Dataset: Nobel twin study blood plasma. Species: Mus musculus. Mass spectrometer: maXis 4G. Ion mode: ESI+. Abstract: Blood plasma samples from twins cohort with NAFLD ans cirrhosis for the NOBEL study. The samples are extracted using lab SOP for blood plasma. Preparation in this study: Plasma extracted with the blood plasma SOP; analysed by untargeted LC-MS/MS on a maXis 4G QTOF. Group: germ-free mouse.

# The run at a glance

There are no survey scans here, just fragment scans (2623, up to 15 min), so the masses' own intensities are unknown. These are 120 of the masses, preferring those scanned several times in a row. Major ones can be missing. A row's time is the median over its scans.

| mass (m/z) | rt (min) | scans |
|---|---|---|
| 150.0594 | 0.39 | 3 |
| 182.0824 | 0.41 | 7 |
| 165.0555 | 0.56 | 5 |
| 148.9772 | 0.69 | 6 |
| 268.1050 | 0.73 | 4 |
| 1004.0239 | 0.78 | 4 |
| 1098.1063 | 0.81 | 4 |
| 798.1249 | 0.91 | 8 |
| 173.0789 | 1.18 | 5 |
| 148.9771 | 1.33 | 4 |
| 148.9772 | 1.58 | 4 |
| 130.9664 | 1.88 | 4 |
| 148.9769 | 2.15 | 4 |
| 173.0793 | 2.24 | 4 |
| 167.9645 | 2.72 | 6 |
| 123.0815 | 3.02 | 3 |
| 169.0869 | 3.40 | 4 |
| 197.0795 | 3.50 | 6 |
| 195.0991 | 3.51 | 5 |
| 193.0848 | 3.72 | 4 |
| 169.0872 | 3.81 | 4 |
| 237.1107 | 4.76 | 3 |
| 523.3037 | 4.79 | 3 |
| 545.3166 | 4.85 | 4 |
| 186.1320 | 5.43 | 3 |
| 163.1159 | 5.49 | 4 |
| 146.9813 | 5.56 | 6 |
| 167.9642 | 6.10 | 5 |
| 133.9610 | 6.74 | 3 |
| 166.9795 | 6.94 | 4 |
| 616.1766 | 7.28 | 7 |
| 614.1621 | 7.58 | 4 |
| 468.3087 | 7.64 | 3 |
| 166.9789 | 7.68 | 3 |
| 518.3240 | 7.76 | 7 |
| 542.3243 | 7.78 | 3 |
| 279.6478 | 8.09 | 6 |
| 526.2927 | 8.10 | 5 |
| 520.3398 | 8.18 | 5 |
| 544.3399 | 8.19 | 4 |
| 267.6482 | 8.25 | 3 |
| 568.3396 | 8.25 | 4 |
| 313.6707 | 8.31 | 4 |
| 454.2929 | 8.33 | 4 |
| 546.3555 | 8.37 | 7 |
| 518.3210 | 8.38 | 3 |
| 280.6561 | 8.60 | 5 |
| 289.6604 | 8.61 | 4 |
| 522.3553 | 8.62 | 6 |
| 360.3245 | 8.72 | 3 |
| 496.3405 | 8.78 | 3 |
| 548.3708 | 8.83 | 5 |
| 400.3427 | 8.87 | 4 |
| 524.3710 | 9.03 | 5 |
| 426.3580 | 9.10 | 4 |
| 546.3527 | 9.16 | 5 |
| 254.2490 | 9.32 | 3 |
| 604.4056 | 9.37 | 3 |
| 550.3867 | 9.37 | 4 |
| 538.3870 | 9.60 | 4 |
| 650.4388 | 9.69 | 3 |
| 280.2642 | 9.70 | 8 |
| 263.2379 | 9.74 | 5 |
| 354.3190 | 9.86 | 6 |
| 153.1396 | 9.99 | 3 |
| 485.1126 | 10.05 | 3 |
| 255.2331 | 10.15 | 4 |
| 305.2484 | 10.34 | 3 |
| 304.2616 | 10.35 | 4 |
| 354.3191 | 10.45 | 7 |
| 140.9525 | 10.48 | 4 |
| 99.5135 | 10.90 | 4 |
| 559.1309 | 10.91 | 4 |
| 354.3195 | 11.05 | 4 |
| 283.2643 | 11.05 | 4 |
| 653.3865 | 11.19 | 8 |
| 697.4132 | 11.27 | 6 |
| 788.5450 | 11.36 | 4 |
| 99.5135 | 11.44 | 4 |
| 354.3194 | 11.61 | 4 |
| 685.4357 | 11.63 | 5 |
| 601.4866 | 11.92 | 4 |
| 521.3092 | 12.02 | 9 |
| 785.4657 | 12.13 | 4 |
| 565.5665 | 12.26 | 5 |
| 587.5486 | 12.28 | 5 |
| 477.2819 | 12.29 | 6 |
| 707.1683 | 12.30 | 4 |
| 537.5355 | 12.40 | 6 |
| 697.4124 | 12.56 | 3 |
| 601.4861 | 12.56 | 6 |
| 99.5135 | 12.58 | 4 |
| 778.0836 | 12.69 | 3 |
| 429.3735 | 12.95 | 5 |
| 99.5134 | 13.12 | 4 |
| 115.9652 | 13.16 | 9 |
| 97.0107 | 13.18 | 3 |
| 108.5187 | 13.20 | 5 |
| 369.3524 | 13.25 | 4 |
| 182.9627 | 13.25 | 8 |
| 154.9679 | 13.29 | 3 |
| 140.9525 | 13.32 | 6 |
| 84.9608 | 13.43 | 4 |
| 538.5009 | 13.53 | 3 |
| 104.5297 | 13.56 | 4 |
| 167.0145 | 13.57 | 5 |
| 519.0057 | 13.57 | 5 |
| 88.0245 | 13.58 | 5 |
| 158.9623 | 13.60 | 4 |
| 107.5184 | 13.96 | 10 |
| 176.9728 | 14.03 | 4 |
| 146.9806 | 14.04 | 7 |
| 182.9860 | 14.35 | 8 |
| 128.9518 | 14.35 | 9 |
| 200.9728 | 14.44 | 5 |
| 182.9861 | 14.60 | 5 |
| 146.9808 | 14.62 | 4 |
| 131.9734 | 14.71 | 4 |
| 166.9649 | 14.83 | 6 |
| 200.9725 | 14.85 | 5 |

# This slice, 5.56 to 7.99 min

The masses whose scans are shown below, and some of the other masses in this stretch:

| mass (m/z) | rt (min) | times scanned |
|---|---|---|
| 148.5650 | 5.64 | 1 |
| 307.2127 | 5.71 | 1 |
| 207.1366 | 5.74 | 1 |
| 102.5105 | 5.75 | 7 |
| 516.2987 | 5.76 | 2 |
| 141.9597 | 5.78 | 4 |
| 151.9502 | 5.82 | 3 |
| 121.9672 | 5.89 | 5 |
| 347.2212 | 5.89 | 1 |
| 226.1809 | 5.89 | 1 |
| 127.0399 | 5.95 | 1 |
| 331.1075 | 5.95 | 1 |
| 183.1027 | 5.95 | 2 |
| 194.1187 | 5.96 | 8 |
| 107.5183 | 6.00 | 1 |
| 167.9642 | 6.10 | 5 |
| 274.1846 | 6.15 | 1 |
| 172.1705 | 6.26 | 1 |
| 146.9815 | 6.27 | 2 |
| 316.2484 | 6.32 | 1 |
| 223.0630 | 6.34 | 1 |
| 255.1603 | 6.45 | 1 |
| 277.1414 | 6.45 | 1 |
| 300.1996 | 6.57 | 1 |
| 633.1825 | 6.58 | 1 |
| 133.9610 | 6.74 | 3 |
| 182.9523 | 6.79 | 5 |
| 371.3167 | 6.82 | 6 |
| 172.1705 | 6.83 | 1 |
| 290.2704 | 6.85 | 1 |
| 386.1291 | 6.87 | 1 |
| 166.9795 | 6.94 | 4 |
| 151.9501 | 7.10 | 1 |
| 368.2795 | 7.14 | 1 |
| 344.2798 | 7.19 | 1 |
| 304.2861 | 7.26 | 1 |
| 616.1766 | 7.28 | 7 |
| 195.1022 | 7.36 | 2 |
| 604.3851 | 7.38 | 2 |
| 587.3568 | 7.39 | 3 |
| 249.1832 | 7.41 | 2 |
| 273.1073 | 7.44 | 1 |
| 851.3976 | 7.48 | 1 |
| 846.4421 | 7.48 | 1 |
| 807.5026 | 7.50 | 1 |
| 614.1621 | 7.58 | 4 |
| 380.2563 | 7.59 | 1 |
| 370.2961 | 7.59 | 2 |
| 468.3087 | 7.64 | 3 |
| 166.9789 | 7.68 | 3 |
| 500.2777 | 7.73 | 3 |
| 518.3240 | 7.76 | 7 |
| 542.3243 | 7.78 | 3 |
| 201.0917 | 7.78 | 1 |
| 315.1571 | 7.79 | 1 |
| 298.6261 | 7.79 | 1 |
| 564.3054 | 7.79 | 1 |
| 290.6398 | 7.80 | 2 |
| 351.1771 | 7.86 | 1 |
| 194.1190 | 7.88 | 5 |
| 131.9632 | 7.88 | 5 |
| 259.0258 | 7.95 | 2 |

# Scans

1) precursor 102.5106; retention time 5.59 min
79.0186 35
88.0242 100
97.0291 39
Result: No confident match or formula.

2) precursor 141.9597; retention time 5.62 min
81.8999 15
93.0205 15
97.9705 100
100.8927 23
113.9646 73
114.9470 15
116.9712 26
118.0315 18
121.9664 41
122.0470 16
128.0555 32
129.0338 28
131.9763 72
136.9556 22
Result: Reads as inorganic or metal-containing ion.

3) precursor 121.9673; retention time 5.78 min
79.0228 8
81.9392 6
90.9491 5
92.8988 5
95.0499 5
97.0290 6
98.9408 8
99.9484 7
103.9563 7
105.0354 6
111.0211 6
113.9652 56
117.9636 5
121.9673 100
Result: Reads as inorganic or metal-containing ion.

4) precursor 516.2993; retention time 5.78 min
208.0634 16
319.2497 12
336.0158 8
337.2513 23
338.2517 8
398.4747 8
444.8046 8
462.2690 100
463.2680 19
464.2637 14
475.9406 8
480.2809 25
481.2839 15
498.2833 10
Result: Ion C26H46NO7S+, likely [M+H]+ of C26H45NO7S; structure open. Likely class: Steroids and steroid derivatives.
Assigned peaks: 208.0634: C7H14NO4S+; 319.2497: C20H33NO2+•; 337.2513: C24H33O+; 462.2690: C26H40NO4S+ (3 H2O lost); 481.2839: C26H43NO5S+•
Candidates for C26H45NO7S [M+H]+, with the chance of each: taurohyocholic acid, CC(CCC(=O)NCCS(=O)(=O)O)C1CCC2C3C(O)C(O)C4CC(O)CCC4(C)C3CCC12C: 0.10; CC(CCC(=O)NCCS(=O)(=O)O)C1CCC2C3(O)CCC4CC(O)CCC4(C)C3CC(O)C12C: 0.06; other: 0.84

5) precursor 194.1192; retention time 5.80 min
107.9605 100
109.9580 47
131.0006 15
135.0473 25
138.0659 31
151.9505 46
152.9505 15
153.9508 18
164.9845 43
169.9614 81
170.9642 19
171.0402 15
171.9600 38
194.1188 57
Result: Reads as inorganic or metal-containing ion.

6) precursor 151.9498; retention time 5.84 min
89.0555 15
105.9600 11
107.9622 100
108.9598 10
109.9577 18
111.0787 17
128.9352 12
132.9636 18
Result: Reads as inorganic or metal-containing ion. A better scan would help confirm this.

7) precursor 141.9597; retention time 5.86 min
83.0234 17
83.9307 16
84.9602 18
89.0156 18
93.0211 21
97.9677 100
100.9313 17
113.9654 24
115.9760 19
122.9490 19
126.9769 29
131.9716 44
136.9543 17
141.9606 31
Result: Reads as inorganic or metal-containing ion.

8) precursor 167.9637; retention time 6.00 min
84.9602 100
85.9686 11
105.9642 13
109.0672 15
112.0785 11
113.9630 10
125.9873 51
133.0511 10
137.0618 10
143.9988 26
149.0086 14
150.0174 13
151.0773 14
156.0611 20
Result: No annotation.

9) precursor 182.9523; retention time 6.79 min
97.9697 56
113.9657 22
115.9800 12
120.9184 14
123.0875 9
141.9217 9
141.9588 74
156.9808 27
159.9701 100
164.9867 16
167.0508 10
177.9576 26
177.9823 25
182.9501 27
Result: Reads as inorganic or metal-containing ion.

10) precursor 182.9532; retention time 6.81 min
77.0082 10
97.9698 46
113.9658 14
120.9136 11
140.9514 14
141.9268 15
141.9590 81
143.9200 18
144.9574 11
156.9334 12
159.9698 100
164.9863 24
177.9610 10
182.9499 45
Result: Reads as inorganic or metal-containing ion.

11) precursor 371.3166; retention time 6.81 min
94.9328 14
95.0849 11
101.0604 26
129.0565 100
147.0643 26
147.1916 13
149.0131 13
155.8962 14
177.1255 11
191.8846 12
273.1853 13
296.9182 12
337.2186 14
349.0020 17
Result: Ion formula probably C22H43O4+. Some main peaks are unassigned, so the spectrum may be mixed.

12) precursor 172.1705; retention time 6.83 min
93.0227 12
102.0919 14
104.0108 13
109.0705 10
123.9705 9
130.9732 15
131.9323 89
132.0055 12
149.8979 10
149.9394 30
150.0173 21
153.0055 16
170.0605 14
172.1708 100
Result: Ion formula probably C10H22NO+. Possibly formed in the source. Some main peaks are unassigned, so the spectrum may be mixed.

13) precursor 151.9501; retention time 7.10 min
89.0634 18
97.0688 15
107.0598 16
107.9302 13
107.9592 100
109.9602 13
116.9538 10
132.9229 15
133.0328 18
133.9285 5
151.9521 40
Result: Reads as inorganic or metal-containing ion.

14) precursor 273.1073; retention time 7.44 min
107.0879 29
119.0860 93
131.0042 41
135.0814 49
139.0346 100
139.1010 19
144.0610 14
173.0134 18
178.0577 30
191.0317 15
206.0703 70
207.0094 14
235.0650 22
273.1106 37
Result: Unassigned.

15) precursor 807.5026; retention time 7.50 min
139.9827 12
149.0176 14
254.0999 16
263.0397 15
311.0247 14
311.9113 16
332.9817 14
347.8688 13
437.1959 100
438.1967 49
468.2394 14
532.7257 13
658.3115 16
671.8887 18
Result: Composition C46H72NaO10+; not identified further. Some main peaks are unassigned, so the spectrum may be mixed.

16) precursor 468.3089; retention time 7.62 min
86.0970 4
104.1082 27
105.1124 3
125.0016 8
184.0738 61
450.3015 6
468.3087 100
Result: lysophosphatidylcholine; LPC 14:0; C22H46NO7P; [M+H]+. Branching and the place of the chain on the backbone are not determined.
Assigned peaks: 86.0970: C5H12N+; 184.0738: C5H15NO4P+; 468.3087: C22H47NO7P+ precursor

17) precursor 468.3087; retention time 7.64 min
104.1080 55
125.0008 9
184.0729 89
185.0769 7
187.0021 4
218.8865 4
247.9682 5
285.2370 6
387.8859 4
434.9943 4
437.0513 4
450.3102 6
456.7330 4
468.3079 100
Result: Lipid: LPC 14:0 (C22H46NO7P, [M+H]+).
Assigned peaks: 104.1080: C5H14NO+; 184.0729: C5H15NO4P+; 468.3079: C22H47NO7P+ precursor

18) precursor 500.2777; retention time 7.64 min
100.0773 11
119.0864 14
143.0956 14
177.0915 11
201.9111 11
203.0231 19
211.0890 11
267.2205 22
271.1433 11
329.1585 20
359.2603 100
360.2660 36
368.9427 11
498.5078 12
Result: [M+H]+ of LPE 20:5, C25H42NO7P (rule-based lipid annotation).
Assigned peaks: 119.0864: C9H11+; 177.0915: C11H13O2+

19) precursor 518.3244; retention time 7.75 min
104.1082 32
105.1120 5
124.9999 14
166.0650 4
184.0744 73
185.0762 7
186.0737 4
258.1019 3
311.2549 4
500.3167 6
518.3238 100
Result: [M+H]+ of LPC 18:3, C26H48NO7P (rule-based lipid annotation).
Assigned peaks: 124.9999: C2H6O4P+; 166.0650: C12H8N+; 518.3238: C26H49NO7P+ precursor

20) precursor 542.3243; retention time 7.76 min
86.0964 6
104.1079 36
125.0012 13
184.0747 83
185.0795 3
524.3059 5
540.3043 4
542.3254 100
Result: lysophosphatidylcholine; LPC 20:5; C28H48NO7P; [M+H]+.
Assigned peaks: 86.0964: C5H12N+; 104.1079: C5H14NO+; 184.0747: C12H10NO+; 542.3254: C28H49NO7P+ precursor

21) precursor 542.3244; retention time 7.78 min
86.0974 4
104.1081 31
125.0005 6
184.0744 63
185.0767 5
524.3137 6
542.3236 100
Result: [M+H]+ of LPC 20:5, C28H48NO7P (rule-based lipid annotation).
Assigned peaks: 125.0005: C2H6O4P+; 524.3137: C28H47NO6P+ (H2O lost); 542.3236: C28H49NO7P+ precursor

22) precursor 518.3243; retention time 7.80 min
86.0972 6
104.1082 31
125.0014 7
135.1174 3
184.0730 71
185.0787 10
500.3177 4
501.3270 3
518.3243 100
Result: [M+H]+ of LPC 18:3, C26H48NO7P (rule-based lipid annotation).
Assigned peaks: 86.0972: C5H12N+; 135.1174: C10H15+; 184.0730: C5H15NO4P+; 518.3243: C26H49NO7P+ precursor

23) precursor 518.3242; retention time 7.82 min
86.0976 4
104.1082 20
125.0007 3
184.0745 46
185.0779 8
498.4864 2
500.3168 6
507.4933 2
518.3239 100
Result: Fragments are those of a lysophosphatidylcholine. Mass fits LPC 18:3, C26H48NO7P, as [M+H]+. The chain is known only by its carbons and double bonds.
Assigned peaks: 125.0007: C2H6O4P+; 518.3239: C26H49NO7P+ precursor

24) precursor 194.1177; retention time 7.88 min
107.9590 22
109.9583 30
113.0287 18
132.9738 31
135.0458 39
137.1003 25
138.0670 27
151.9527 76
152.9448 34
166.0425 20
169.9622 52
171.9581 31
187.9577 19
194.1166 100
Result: Ion formula probably C11H16NO2+. Some main peaks are unassigned, so the spectrum may be mixed.

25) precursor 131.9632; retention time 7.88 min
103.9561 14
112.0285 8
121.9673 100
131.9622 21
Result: Reads as inorganic or metal-containing ion.

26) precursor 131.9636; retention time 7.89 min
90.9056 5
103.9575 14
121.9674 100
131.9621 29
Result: Reads as inorganic or metal-containing ion.

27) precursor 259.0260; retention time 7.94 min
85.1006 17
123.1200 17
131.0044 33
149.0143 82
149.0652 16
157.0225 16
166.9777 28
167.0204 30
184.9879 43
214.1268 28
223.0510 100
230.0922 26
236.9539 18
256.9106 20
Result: Not annotated.

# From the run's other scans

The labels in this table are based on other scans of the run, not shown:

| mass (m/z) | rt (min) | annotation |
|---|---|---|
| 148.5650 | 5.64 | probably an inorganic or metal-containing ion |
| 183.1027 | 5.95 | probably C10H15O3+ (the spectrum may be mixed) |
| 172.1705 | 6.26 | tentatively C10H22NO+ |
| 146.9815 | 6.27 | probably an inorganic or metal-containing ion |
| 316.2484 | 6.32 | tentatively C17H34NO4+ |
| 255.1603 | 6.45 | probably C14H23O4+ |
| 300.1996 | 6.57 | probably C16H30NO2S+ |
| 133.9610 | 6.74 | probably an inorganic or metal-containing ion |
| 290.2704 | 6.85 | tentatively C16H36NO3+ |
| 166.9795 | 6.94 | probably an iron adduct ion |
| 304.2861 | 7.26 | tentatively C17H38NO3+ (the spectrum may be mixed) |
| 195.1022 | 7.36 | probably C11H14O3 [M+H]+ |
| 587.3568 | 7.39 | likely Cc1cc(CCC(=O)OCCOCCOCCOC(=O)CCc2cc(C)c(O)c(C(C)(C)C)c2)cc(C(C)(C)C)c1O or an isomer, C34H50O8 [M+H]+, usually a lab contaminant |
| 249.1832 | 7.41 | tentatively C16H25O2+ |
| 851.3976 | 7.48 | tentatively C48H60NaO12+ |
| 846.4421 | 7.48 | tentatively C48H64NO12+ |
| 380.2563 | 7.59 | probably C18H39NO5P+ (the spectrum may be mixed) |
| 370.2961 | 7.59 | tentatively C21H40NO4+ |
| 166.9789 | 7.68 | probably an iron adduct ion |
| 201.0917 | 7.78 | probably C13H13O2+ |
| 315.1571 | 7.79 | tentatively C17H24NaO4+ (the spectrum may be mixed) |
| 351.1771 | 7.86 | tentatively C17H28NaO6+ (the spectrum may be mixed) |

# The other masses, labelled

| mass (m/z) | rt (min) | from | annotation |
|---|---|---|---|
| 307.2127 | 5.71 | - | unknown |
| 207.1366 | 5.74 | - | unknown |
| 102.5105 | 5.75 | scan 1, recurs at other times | unknown (perhaps background, or a peak's tail) |
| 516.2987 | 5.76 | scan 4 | probably C26H45NO7S [M+H]+ |
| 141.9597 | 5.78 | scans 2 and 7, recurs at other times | probably an inorganic or metal-containing ion (perhaps background, or a peak's tail) |
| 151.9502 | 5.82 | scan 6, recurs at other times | probably an inorganic or metal-containing ion (perhaps background, or a peak's tail) |
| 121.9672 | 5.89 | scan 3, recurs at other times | probably an inorganic or metal-containing ion (perhaps background, or a peak's tail) |
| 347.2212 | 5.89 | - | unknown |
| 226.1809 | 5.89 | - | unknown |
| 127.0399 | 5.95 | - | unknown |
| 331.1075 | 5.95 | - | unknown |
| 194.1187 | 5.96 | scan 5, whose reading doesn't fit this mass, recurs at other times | unknown (perhaps background, or a peak's tail) |
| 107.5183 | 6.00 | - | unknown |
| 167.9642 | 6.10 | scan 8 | unknown |
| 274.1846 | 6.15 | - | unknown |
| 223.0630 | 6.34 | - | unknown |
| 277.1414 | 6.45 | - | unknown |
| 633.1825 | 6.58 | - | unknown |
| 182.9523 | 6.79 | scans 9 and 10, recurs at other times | probably an inorganic or metal-containing ion (perhaps background, or a peak's tail) |
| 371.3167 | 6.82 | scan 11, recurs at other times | tentatively C22H43O4+ (the spectrum may be mixed) (perhaps background, or a peak's tail) |
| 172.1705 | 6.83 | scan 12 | tentatively C10H22NO+ (the spectrum may be mixed) |
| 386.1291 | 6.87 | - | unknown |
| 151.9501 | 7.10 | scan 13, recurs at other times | probably an inorganic or metal-containing ion (perhaps background, or a peak's tail) |
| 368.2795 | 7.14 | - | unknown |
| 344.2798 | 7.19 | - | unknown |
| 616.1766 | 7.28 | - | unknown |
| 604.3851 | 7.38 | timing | probably [M+NH4]+ of the molecule that gives 587.3568 (C34H50O8), usually a lab contaminant |
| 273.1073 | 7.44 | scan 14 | unknown |
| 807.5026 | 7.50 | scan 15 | probably C46H72NaO10+ (the spectrum may be mixed) |
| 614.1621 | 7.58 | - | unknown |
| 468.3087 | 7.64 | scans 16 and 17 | LPC 14:0, C22H46NO7P [M+H]+ |
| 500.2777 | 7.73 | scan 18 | LPE 20:5, C25H42NO7P [M+H]+ |
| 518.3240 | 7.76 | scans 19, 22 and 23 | LPC 18:3, C26H48NO7P [M+H]+ |
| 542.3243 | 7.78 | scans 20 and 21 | LPC 20:5, C28H48NO7P [M+H]+ |
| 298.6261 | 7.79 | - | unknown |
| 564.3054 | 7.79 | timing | probably [M+Na]+ of the molecule that gives 542.3243 (LPC 20:5) |
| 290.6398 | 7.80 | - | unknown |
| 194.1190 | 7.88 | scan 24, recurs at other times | tentatively C11H16NO2+ (the spectrum may be mixed) (perhaps background, or a peak's tail) |
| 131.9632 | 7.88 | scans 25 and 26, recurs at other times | probably an inorganic or metal-containing ion (perhaps background, or a peak's tail) |
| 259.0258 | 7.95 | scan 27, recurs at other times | unknown (perhaps background, or a peak's tail) |

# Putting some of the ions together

- At 7.39 min, 2 masses probably come from one molecule, likely Cc1cc(CCC(=O)OCCOCCOCCOC(=O)CCc2cc(C)c(O)c(C(C)(C)C)c2)cc(C(C)(C)C)c1O or an isomer (C34H50O8), usually a lab contaminant: 587.3568 [M+H]+ and 604.3851 [M+NH4]+.
- At 7.78 min, 2 masses probably come from one molecule, LPC 20:5 (C28H48NO7P): 542.3243 [M+H]+ and 564.3054 [M+Na]+.